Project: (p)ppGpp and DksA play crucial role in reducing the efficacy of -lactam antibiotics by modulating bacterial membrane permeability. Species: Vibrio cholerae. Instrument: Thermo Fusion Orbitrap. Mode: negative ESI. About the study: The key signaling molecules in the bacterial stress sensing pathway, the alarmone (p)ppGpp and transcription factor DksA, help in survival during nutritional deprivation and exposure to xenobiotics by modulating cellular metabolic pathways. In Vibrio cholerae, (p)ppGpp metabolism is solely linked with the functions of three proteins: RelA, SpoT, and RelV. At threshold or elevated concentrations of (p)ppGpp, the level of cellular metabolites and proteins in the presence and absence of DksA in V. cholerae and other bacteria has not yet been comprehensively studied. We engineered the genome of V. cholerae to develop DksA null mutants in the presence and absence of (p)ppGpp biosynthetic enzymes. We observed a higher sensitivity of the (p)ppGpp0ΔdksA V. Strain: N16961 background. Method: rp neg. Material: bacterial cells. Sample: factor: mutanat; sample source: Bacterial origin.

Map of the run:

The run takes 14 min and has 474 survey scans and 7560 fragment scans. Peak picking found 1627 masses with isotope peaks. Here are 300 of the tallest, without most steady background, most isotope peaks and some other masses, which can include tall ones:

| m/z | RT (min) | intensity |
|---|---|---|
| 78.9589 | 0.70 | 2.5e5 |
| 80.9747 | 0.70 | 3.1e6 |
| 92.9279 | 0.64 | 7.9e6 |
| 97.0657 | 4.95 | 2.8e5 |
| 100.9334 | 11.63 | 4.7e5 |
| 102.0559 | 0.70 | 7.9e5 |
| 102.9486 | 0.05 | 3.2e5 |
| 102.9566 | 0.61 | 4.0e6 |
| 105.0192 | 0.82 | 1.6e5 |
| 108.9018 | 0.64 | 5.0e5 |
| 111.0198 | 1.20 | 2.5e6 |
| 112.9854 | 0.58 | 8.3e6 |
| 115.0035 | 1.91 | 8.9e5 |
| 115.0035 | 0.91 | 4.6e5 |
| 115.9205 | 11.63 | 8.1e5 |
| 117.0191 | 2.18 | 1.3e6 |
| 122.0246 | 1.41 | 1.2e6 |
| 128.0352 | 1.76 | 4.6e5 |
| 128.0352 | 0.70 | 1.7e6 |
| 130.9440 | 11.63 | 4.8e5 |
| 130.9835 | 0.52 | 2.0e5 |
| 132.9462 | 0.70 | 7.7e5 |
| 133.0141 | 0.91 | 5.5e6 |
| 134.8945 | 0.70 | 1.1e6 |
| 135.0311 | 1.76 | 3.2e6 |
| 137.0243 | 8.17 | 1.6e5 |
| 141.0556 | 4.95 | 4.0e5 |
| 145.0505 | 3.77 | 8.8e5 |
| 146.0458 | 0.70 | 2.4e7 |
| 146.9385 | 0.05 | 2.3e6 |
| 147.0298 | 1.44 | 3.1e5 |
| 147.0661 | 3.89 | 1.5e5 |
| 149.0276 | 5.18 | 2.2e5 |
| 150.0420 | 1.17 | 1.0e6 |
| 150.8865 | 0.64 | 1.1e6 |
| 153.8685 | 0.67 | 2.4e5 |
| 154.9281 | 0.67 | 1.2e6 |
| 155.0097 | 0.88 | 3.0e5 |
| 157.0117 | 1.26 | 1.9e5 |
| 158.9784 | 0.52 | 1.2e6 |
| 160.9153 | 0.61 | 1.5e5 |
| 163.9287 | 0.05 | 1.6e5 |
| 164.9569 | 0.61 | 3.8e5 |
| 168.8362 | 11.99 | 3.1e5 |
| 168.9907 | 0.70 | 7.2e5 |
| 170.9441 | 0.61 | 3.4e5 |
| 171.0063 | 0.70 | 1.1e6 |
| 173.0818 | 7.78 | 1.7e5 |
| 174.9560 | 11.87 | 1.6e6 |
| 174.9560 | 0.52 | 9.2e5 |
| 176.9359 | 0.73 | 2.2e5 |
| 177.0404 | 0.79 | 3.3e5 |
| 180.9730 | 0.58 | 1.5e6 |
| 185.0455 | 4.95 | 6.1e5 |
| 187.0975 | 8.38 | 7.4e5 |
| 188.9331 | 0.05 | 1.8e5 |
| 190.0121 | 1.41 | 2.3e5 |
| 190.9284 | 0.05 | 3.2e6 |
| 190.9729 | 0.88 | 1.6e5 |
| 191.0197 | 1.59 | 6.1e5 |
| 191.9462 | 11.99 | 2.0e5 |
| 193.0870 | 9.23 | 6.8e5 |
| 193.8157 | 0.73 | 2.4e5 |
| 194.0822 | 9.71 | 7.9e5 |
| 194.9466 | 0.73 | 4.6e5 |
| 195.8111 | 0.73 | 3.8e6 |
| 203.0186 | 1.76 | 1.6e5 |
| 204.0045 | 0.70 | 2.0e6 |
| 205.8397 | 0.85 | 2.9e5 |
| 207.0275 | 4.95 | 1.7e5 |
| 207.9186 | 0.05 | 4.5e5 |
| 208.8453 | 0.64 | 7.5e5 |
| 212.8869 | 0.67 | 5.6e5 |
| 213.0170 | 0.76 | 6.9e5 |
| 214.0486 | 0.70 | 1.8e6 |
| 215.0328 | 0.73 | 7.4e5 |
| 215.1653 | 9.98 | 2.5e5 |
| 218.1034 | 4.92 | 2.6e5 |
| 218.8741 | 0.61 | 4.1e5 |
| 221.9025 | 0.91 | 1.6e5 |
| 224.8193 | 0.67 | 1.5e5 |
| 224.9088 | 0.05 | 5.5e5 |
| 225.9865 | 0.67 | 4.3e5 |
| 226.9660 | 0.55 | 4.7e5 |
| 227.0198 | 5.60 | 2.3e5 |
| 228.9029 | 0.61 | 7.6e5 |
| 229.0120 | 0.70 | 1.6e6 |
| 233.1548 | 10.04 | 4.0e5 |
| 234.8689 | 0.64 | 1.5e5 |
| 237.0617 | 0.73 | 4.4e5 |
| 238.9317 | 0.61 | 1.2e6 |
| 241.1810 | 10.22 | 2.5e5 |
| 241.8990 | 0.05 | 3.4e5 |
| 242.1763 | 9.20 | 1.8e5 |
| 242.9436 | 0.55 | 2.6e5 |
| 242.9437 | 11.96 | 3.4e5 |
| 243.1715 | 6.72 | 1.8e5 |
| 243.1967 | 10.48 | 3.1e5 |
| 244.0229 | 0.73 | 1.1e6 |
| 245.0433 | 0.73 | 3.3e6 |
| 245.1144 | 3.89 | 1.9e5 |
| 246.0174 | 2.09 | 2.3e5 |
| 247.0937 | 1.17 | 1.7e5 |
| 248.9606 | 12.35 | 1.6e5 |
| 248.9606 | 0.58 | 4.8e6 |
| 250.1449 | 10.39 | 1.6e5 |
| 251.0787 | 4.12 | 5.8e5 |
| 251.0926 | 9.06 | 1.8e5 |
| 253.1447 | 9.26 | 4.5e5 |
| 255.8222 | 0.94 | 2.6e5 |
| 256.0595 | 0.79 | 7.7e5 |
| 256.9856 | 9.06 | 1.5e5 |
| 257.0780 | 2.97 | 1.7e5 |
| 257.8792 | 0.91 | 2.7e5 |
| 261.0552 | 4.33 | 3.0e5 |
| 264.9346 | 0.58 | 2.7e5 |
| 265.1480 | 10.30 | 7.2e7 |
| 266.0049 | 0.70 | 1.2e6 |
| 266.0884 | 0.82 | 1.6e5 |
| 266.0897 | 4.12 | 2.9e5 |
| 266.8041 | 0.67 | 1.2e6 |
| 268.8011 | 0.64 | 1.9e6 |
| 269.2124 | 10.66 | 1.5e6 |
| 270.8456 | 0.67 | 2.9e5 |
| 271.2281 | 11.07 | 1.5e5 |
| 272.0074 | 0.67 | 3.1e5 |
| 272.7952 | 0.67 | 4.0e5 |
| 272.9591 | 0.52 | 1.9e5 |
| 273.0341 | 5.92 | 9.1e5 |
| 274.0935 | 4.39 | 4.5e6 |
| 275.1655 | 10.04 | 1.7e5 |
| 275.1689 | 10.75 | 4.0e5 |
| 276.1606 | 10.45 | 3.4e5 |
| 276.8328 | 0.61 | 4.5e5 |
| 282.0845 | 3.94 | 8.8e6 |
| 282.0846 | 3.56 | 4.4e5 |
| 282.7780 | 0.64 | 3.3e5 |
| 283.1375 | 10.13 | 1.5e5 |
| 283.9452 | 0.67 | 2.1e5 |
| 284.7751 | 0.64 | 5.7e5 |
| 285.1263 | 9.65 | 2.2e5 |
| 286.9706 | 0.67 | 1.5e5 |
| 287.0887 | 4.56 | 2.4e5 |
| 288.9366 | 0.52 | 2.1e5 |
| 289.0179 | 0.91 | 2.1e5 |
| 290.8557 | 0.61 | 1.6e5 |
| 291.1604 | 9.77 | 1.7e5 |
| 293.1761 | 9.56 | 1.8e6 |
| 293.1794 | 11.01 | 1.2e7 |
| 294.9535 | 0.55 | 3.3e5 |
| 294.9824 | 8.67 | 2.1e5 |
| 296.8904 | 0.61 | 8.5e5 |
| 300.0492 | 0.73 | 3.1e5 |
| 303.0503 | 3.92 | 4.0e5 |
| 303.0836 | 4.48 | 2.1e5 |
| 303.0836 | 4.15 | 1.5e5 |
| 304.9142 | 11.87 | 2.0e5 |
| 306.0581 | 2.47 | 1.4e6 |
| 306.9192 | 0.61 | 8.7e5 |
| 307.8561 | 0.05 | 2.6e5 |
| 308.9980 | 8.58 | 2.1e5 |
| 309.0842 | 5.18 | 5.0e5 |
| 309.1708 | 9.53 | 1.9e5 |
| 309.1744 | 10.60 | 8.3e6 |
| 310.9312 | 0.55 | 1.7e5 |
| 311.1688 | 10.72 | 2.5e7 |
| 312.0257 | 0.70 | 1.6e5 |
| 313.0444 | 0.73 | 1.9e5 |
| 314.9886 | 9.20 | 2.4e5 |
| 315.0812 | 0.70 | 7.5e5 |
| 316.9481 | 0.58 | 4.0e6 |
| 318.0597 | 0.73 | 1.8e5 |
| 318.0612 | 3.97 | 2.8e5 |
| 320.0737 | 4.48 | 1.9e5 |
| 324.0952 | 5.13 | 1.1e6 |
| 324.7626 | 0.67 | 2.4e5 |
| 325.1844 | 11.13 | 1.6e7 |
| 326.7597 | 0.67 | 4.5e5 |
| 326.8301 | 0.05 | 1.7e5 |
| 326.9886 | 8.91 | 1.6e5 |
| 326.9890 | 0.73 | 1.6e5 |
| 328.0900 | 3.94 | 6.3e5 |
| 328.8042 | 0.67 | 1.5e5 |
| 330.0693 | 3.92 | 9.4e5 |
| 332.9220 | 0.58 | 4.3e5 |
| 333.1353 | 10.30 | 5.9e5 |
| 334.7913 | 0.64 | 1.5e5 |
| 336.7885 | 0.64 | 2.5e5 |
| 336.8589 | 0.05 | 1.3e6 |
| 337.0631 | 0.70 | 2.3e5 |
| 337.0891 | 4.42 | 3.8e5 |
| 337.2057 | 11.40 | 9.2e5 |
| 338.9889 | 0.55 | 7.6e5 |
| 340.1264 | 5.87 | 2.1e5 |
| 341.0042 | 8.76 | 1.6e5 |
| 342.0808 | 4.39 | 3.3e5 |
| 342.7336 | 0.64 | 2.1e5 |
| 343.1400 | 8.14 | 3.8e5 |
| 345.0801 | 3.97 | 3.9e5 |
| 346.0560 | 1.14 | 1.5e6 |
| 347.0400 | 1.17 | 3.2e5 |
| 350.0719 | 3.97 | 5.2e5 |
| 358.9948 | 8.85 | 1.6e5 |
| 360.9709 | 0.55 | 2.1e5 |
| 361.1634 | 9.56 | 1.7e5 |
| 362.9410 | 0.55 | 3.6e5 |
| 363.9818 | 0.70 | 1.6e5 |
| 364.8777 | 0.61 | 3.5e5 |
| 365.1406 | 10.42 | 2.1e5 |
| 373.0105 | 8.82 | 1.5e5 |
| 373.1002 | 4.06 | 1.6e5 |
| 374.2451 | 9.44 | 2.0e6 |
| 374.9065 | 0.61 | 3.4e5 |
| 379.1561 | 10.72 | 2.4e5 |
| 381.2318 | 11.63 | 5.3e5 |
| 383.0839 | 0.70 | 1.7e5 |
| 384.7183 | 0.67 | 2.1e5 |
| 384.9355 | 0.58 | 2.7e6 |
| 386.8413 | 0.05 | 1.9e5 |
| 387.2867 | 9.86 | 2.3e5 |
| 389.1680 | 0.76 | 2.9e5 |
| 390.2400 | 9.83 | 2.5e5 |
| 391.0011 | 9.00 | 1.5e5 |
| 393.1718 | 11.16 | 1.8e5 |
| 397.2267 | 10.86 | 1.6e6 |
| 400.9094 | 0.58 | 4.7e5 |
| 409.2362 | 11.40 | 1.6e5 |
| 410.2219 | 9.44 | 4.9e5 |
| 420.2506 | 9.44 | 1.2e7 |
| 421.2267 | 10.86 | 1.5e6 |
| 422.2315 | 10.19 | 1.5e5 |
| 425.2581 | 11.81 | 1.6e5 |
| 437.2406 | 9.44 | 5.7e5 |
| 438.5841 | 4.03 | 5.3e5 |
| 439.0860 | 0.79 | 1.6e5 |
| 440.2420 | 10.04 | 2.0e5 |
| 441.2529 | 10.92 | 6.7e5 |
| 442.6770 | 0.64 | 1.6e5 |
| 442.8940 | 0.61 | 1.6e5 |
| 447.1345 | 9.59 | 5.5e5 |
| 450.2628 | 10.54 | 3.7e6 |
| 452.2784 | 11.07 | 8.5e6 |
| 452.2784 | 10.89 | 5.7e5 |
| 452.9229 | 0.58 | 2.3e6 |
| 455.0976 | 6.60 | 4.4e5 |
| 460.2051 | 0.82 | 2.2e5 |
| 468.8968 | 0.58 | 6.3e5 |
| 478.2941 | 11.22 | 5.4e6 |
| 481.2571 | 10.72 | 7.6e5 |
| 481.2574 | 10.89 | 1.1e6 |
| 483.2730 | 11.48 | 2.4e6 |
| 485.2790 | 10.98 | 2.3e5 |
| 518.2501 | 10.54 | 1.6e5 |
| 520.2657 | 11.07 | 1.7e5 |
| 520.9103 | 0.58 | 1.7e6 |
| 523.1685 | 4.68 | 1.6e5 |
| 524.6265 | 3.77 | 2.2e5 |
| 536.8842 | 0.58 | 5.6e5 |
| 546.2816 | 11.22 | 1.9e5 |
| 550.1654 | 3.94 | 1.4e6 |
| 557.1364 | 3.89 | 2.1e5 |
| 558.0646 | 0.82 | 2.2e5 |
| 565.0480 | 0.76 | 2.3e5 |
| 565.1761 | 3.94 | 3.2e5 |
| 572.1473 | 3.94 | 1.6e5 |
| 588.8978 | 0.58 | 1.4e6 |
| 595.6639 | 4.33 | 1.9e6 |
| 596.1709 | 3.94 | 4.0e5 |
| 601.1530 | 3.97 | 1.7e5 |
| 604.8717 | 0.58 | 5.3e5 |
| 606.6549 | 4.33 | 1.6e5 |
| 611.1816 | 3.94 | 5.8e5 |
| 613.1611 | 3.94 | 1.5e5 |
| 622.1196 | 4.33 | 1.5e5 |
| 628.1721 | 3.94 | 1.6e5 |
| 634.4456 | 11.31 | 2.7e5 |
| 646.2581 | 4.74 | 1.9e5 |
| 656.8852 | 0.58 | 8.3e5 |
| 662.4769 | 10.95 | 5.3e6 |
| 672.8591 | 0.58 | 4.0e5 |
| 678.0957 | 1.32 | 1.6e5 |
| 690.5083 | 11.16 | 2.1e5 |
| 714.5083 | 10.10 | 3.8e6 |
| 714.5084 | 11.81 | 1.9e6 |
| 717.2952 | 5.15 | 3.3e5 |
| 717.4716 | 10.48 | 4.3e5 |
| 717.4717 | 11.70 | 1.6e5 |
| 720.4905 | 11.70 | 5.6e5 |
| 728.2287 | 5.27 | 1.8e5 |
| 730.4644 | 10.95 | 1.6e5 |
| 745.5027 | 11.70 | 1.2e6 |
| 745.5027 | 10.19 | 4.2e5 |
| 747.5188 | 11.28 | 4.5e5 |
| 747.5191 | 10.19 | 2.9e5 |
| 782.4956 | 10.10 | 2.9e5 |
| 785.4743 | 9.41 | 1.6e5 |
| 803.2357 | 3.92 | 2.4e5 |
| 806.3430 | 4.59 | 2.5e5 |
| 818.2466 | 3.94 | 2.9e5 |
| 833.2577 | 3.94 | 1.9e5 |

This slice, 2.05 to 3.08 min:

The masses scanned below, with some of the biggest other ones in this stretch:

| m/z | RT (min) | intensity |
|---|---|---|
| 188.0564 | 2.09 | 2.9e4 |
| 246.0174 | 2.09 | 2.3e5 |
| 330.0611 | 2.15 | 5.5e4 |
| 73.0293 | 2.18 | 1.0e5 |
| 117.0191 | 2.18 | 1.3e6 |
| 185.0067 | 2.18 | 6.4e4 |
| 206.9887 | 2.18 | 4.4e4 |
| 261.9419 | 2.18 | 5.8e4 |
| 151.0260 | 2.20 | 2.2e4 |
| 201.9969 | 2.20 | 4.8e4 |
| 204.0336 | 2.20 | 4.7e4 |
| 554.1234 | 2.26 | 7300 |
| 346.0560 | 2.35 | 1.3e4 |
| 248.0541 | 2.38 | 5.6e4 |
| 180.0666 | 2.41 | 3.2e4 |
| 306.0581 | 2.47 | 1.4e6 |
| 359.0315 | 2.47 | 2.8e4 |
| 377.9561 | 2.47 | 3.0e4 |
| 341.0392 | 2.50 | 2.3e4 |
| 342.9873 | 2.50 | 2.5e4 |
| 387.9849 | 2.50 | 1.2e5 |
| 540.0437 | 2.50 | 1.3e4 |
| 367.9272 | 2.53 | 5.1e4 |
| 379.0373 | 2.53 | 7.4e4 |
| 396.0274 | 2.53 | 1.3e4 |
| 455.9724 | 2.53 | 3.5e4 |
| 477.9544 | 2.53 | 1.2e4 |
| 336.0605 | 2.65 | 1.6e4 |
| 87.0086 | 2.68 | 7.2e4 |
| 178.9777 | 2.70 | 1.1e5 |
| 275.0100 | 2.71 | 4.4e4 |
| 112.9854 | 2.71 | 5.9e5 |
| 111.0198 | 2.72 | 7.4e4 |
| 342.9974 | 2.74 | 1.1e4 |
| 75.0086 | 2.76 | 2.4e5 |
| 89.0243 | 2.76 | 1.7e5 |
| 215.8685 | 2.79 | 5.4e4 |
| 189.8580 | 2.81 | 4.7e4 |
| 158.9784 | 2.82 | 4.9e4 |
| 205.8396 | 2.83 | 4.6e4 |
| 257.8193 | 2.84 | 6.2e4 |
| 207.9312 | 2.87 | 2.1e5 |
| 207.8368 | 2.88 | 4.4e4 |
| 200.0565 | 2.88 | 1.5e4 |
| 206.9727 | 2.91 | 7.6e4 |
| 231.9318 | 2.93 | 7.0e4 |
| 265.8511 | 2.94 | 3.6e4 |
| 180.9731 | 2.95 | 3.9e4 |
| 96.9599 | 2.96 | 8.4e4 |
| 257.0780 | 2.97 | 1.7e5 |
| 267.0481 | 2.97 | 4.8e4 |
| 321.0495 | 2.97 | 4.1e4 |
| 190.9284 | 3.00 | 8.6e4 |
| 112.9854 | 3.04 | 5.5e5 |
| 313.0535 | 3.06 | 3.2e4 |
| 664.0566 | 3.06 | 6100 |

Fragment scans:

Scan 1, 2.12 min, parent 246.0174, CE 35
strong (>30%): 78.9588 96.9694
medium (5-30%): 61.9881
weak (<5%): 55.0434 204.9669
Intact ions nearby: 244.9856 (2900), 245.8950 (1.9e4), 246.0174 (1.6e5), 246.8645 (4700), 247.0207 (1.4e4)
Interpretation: Composition C8H9NO6P-; not identified further. Confidence 1.00.
Peaks:
78.9588 = O3P-
96.9694 = H2O4P-

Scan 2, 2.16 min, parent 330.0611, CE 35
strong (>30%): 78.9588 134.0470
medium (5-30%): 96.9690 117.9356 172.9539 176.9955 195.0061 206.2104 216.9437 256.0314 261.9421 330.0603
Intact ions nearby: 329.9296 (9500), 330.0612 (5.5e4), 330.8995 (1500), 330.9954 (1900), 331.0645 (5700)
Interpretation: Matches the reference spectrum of Deoxyadenosine monophosphate. Formula C10H14N5O6P, ion [M-H]-, structure Nc1ncnc2c1ncn2C1CC(O)C(COP(=O)(O)O)O1.
Peaks:
78.9588 = O3P- metaphosphate
96.9690 = H2O4P- dihydrogen phosphate
134.0470 = C5H4N5- deprotonated adenine
176.9955 = C5H6O5P-
195.0061 = C5H8O6P-
330.0603 = precursor

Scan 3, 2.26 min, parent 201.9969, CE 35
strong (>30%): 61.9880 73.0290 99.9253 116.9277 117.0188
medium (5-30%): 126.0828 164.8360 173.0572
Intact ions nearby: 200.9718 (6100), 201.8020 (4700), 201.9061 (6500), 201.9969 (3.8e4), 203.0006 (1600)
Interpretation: No annotation.

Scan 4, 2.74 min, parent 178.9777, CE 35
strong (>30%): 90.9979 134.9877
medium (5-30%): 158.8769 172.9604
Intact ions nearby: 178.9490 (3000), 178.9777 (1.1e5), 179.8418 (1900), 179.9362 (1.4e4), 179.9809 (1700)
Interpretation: Reads as inorganic or metal-containing ion. Confidence 0.65.

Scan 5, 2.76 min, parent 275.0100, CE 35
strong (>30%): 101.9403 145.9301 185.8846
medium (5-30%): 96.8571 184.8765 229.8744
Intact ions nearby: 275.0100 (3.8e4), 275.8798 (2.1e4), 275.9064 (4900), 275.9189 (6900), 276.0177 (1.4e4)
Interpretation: Reads as inorganic or metal-containing ion. Confidence 0.80.

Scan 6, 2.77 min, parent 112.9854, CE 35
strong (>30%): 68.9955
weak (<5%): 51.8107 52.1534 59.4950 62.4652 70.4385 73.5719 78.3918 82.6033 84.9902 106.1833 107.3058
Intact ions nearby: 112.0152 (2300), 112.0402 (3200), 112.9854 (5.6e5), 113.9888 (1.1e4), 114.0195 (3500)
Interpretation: [M-H]- of C2HF3O2, probably Trifluoroacetic acid, O=C(O)C(F)(F)F. Confidence 0.81. Likely class: Carboxylic acids and derivatives.
Structure candidates for C2HF3O2 [M-H]-, most likely first:
Trifluoroacetic acid, O=C(O)C(F)(F)F, p=0.81
none of these, p=0.19
Peaks:
68.9955 = CF3- (CO2 lost)

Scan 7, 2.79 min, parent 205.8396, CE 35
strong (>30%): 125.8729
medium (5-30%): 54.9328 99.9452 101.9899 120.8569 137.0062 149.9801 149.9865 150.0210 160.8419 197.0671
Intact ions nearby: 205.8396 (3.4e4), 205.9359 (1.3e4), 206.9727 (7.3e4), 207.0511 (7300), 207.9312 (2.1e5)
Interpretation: Reads as inorganic or metal-containing ion. Confidence 0.80.

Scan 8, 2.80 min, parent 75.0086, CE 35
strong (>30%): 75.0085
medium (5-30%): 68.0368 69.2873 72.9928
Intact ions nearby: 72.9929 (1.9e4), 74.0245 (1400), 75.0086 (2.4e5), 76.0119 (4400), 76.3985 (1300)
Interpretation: Ion formula probably C2H3O3-. This scan alone may not settle the call.

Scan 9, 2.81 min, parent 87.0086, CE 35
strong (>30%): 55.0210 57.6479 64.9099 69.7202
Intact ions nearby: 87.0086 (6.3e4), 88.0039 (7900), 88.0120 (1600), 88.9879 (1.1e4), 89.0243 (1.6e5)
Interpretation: Composition C3H3O3-; not identified further. May be an in-source fragment. Much of the strong signal is not assigned to this ion.

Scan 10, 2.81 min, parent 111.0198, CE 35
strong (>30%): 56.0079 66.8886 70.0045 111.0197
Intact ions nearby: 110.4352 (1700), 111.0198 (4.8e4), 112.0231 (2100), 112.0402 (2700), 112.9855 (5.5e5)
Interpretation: Ion formula probably C4H3N2O2-. May be an in-source fragment. Much of the strong signal is not assigned to this ion.

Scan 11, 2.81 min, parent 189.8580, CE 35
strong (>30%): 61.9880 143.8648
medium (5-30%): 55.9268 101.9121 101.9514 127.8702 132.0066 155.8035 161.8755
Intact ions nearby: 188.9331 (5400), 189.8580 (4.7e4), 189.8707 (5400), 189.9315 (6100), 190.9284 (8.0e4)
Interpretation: Reads as inorganic or metal-containing ion. Confidence 0.80.

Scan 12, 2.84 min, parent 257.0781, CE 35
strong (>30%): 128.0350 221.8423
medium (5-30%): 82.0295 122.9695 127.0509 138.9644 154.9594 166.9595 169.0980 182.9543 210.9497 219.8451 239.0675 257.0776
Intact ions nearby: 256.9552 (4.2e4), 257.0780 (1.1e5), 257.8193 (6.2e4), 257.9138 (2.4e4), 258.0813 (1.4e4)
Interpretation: Composition C10H13N2O6-; not identified further. Much of the strong signal is not assigned to this ion. The spectrum may be mixed.

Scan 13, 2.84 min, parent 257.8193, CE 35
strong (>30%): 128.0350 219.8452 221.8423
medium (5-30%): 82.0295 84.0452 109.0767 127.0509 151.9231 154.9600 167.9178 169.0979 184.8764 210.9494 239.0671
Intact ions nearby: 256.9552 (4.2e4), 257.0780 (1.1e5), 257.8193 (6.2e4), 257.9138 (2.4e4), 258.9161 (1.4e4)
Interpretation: Reads as inorganic or metal-containing ion. This scan alone may not settle the call. Confidence 0.78. The spectrum may be mixed.

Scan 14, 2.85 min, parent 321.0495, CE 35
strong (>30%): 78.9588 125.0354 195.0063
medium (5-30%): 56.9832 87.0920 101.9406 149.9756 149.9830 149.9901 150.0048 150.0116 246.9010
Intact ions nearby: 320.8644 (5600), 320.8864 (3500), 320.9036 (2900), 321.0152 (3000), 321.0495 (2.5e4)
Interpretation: [M-H]- of C10H15N2O8P; probably Thymidine 5'-monophosphate, Cc1cn(C2CC(O)C(COP(=O)(O)O)O2)c(=O)nc1O or a near isomer. Confidence 0.82.
Structure candidates for C10H15N2O8P [M-H]-, most likely first:
Thymidine 5'-monophosphate, Cc1cn(C2CC(O)C(COP(=O)(O)O)O2)c(=O)nc1O, p=0.44
Cc1cn(C2CC(OP(=O)(O)O)C(CO)O2)c(=O)[nH]c1=O, p=0.17
Cc1cn(C2CC(O)C(C(O)P(=O)(O)O)O2)c(=O)[nH]c1=O, p=0.04
none of these, p=0.35
Peaks:
78.9588 = O3P-
87.0920 = C4H11N2-
125.0354 = C5H5N2O2-
195.0063 = C5H8O6P-

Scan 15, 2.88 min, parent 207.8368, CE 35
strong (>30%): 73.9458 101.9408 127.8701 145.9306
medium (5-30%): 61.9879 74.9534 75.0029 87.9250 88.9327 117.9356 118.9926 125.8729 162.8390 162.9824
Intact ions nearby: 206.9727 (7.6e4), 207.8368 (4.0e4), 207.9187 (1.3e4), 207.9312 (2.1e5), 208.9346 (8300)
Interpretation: Reads as inorganic or metal-containing ion. Confidence 0.80. The spectrum may be mixed.

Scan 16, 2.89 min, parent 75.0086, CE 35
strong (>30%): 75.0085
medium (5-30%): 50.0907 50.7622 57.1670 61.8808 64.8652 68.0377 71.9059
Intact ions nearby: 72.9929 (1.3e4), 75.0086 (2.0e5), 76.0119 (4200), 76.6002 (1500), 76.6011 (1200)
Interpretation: Ion formula probably C2H3O3-. This scan alone may not settle the call.

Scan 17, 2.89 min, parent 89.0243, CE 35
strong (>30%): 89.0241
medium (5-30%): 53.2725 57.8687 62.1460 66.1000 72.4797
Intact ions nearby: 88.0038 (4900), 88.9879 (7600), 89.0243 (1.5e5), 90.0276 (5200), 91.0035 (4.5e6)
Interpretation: Ion formula probably C3H5O3-. May be an in-source fragment.

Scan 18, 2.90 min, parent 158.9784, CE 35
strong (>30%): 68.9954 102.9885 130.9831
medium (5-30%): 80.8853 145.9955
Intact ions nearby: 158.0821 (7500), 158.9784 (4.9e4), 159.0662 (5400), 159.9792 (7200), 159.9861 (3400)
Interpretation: Likely magnesium adduct ion: MgC3H3O6-. This scan alone may not settle the call. Confidence 0.84.

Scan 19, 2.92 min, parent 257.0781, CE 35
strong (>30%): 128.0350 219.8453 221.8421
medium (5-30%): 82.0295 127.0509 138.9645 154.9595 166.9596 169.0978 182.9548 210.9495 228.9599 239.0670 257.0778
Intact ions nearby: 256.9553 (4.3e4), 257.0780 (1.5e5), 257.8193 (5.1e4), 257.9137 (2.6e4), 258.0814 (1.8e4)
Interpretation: Composition C10H13N2O6-; not identified further. Confidence 1.00. Likely class: Carboxylic acids and derivatives.
Peaks:
82.0295 = C4H4NO-
127.0509 = C5H7N2O2-
128.0350 = C5H6NO3-
169.0978 = C8H13N2O2- (C2O4 lost)
239.0670 = C10H11N2O5- (H2O lost)
257.0778 = precursor

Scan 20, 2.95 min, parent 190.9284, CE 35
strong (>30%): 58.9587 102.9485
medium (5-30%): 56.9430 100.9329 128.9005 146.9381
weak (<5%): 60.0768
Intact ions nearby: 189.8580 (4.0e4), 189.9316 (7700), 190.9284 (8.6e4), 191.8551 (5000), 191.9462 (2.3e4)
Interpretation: Reads as inorganic or metal-containing ion. Confidence 0.80.

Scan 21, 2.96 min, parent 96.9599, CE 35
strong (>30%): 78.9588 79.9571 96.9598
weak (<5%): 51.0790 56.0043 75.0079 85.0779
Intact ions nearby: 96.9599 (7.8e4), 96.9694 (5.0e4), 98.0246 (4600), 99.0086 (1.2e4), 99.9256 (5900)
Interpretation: Reads as inorganic or metal-containing ion. This scan alone may not settle the call. Confidence 0.78.

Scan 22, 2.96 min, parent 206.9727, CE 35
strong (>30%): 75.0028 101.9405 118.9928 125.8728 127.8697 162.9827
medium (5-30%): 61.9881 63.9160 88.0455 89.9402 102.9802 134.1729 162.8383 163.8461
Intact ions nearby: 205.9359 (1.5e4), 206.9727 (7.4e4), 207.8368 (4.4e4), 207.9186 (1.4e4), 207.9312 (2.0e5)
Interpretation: Reads as inorganic or metal-containing ion. Confidence 0.80.

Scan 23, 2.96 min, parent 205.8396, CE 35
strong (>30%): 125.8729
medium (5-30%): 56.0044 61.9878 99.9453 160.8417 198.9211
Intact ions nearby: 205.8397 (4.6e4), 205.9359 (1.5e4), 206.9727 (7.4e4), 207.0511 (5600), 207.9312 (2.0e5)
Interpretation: Reads as inorganic or metal-containing ion. This scan alone may not settle the call. Confidence 0.78.

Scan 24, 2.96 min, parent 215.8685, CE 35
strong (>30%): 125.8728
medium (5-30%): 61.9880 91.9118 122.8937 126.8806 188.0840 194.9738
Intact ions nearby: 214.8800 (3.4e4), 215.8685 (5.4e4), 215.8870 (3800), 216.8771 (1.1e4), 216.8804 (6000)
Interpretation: Reads as inorganic or metal-containing ion. Confidence 0.80.

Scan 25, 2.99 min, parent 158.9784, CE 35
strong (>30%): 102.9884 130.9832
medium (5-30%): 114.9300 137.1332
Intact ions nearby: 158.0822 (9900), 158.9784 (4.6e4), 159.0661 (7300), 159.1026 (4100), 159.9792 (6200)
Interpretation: Likely magnesium adduct ion: MgC3H3O6-. This scan alone may not settle the call. Confidence 0.84.

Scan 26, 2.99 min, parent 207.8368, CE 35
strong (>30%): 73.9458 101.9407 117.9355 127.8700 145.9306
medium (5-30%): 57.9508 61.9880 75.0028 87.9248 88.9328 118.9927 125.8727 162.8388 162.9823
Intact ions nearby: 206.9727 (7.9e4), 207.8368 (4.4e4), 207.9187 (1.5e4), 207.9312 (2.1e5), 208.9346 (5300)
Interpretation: Reads as inorganic or metal-containing ion. Confidence 0.80. The spectrum may be mixed.

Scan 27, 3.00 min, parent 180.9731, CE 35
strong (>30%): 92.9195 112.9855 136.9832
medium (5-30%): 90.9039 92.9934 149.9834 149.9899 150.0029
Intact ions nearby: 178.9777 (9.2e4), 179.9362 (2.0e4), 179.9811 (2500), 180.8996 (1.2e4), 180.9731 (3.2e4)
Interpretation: Reads as inorganic or metal-containing ion. Confidence 0.80.

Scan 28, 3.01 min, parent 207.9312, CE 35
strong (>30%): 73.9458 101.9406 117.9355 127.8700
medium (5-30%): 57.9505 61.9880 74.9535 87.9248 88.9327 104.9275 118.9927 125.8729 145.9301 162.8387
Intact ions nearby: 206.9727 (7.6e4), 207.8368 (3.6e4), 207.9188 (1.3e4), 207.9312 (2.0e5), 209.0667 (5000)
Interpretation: Reads as inorganic or metal-containing ion. Confidence 0.80.

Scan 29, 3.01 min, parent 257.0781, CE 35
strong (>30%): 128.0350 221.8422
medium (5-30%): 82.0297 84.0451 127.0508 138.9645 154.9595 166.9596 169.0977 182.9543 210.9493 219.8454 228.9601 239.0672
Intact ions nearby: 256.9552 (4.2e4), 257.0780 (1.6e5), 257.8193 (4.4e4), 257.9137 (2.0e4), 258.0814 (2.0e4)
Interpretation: Composition C10H13N2O6-; not identified further. Confidence 1.00.
Peaks:
82.0297 = C4H4NO-
84.0451 = C4H6NO-
127.0508 = C5H7N2O2-
128.0350 = C5H6NO3-
169.0977 = C8H13N2O2- (C2O4 lost)
239.0672 = C10H11N2O5- (H2O lost)

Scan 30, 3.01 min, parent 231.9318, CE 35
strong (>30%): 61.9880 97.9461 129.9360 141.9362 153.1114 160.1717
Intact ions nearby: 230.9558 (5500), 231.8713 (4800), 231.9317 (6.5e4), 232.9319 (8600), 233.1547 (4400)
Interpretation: Reads as inorganic or metal-containing ion. This scan alone may not settle the call. Confidence 0.78.

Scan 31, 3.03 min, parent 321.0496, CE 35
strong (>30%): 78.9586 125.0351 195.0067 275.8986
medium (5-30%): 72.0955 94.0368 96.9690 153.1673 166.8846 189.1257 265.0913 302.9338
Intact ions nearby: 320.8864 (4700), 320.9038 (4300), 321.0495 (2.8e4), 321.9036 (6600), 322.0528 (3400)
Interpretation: C10H14N2O8P-; most likely C10H15N2O8P as [M-H]-. No structure assigned. Confidence 0.99.
Structure candidates for C10H15N2O8P [M-H]-, most likely first:
Cc1cn(C2CC(OP(=O)(O)O)C(CO)O2)c(=O)[nH]c1=O, p=0.29
Thymidine 5'-monophosphate, Cc1cn(C2CC(O)C(COP(=O)(O)O)O2)c(=O)nc1O, p=0.19
COc1ccn(C2CC(O)C(COP(=O)(O)O)O2)c(=O)n1, p=0.04
none of these, p=0.48
Peaks:
78.9586 = O3P-
96.9690 = H2O4P-
125.0351 = C5H5N2O2-
195.0067 = C5H8O6P-

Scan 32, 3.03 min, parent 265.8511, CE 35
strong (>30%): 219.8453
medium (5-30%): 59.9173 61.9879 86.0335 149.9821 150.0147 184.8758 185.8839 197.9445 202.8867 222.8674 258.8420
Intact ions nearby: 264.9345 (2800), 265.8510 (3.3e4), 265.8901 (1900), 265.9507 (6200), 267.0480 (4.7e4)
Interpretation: Reads as inorganic or metal-containing ion. Confidence 0.80.

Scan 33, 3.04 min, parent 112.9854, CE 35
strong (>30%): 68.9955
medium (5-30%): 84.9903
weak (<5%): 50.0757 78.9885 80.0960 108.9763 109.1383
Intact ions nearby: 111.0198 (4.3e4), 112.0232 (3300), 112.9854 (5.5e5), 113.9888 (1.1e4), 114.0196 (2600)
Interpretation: [M-H]- of C2HF3O2, probably Trifluoroacetic acid, O=C(O)C(F)(F)F. This scan alone may not settle the call. Confidence 0.76.
Structure candidates for C2HF3O2 [M-H]-, most likely first:
Trifluoroacetic acid, O=C(O)C(F)(F)F, p=0.76
none of these, p=0.24
Peaks:
68.9955 = CF3- (CO2 lost)
84.9903 = CF3O- (CO lost)

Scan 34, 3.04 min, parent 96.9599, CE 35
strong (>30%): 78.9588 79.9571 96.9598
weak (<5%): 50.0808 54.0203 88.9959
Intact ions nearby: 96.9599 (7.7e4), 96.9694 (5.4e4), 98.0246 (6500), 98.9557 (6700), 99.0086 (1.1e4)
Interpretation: Reads as inorganic or metal-containing ion. Confidence 0.65.

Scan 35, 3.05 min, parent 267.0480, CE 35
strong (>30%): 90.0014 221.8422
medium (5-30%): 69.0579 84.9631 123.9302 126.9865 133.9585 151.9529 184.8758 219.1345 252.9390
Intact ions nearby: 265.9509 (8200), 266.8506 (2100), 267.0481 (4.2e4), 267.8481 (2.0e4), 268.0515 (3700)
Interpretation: Reads as inorganic or metal-containing ion. Confidence 0.65.

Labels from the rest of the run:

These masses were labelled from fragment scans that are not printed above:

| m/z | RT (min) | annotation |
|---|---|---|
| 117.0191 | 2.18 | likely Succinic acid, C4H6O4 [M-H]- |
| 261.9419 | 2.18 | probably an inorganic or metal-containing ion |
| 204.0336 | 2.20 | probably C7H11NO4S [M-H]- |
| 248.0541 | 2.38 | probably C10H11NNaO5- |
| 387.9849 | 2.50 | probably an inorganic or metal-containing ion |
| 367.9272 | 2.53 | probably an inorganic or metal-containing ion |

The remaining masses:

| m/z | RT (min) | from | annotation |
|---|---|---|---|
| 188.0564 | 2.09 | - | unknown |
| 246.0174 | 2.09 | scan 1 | C8H9NO6P- |
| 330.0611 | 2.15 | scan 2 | putatively Deoxyadenosine monophosphate, C10H14N5O6P [M-H]- |
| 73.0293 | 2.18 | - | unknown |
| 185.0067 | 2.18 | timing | probably [M-H+HCOONa]- of the molecule that gives 117.0191 (likely Succinic acid) |
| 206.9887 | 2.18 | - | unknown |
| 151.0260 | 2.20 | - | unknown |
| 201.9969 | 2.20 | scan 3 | unknown |
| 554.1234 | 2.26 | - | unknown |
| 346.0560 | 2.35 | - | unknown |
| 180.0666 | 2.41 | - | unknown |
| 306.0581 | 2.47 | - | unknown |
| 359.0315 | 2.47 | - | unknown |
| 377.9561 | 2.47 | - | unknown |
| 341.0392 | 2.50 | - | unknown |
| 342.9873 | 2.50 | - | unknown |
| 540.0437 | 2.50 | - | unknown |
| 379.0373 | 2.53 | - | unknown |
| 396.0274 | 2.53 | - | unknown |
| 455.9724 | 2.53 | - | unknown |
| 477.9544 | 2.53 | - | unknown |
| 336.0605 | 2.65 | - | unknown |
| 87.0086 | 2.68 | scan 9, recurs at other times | probably C3H3O3- (the spectrum may be mixed) (perhaps background, or a peak's tail) |
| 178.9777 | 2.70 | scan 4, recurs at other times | probably an inorganic or metal-containing ion (perhaps background, or a peak's tail) |
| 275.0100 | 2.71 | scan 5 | probably an inorganic or metal-containing ion |
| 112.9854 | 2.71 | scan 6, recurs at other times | likely Trifluoroacetic acid, C2HF3O2 [M-H]-, usually a lab contaminant (perhaps background, or a peak's tail) |
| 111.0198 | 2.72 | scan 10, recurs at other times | tentatively C4H3N2O2- (the spectrum may be mixed) (perhaps background, or a peak's tail) |
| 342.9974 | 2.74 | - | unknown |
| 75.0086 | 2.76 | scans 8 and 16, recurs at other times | tentatively C2H3O3- (perhaps background, or a peak's tail) |
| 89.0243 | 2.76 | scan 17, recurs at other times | tentatively C3H5O3- (perhaps background, or a peak's tail) |
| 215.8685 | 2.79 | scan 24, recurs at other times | probably an inorganic or metal-containing ion (perhaps background, or a peak's tail) |
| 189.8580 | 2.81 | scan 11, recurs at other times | probably an inorganic or metal-containing ion (perhaps background, or a peak's tail) |
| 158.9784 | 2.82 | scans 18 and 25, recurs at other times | probably a magnesium adduct ion (perhaps background, or a peak's tail) |
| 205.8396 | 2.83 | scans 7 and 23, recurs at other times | probably an inorganic or metal-containing ion (perhaps background, or a peak's tail) |
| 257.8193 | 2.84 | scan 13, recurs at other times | probably an inorganic or metal-containing ion (perhaps background, or a peak's tail) |
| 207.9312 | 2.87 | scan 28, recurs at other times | probably an inorganic or metal-containing ion (perhaps background, or a peak's tail) |
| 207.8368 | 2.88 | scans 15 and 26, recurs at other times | probably an inorganic or metal-containing ion (perhaps background, or a peak's tail) |
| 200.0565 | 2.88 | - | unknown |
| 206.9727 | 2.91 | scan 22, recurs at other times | probably an inorganic or metal-containing ion (perhaps background, or a peak's tail) |
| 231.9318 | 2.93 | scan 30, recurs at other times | probably an inorganic or metal-containing ion (perhaps background, or a peak's tail) |
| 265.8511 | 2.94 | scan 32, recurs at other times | probably an inorganic or metal-containing ion (perhaps background, or a peak's tail) |
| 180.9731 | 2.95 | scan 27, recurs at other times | probably an inorganic or metal-containing ion (perhaps background, or a peak's tail) |
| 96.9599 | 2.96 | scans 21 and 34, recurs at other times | probably an inorganic or metal-containing ion (perhaps background, or a peak's tail) |
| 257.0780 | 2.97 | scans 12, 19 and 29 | probably C10H13N2O6- (the spectrum may be mixed) |
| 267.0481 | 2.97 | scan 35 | probably an inorganic or metal-containing ion |
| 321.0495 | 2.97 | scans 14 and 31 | likely Thymidine 5'-monophosphate or an isomer, C10H15N2O8P [M-H]- |
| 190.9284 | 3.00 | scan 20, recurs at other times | probably an inorganic or metal-containing ion (perhaps background, or a peak's tail) |
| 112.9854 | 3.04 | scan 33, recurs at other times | likely Trifluoroacetic acid, C2HF3O2 [M-H]-, usually a lab contaminant (perhaps background, or a peak's tail) |
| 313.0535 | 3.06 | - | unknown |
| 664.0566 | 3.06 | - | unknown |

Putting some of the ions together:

- At 2.18 min, 2 masses probably come from one molecule, likely Succinic acid (C4H6O4): 117.0191 [M-H]- and 185.0067 [M-H+HCOONa]-.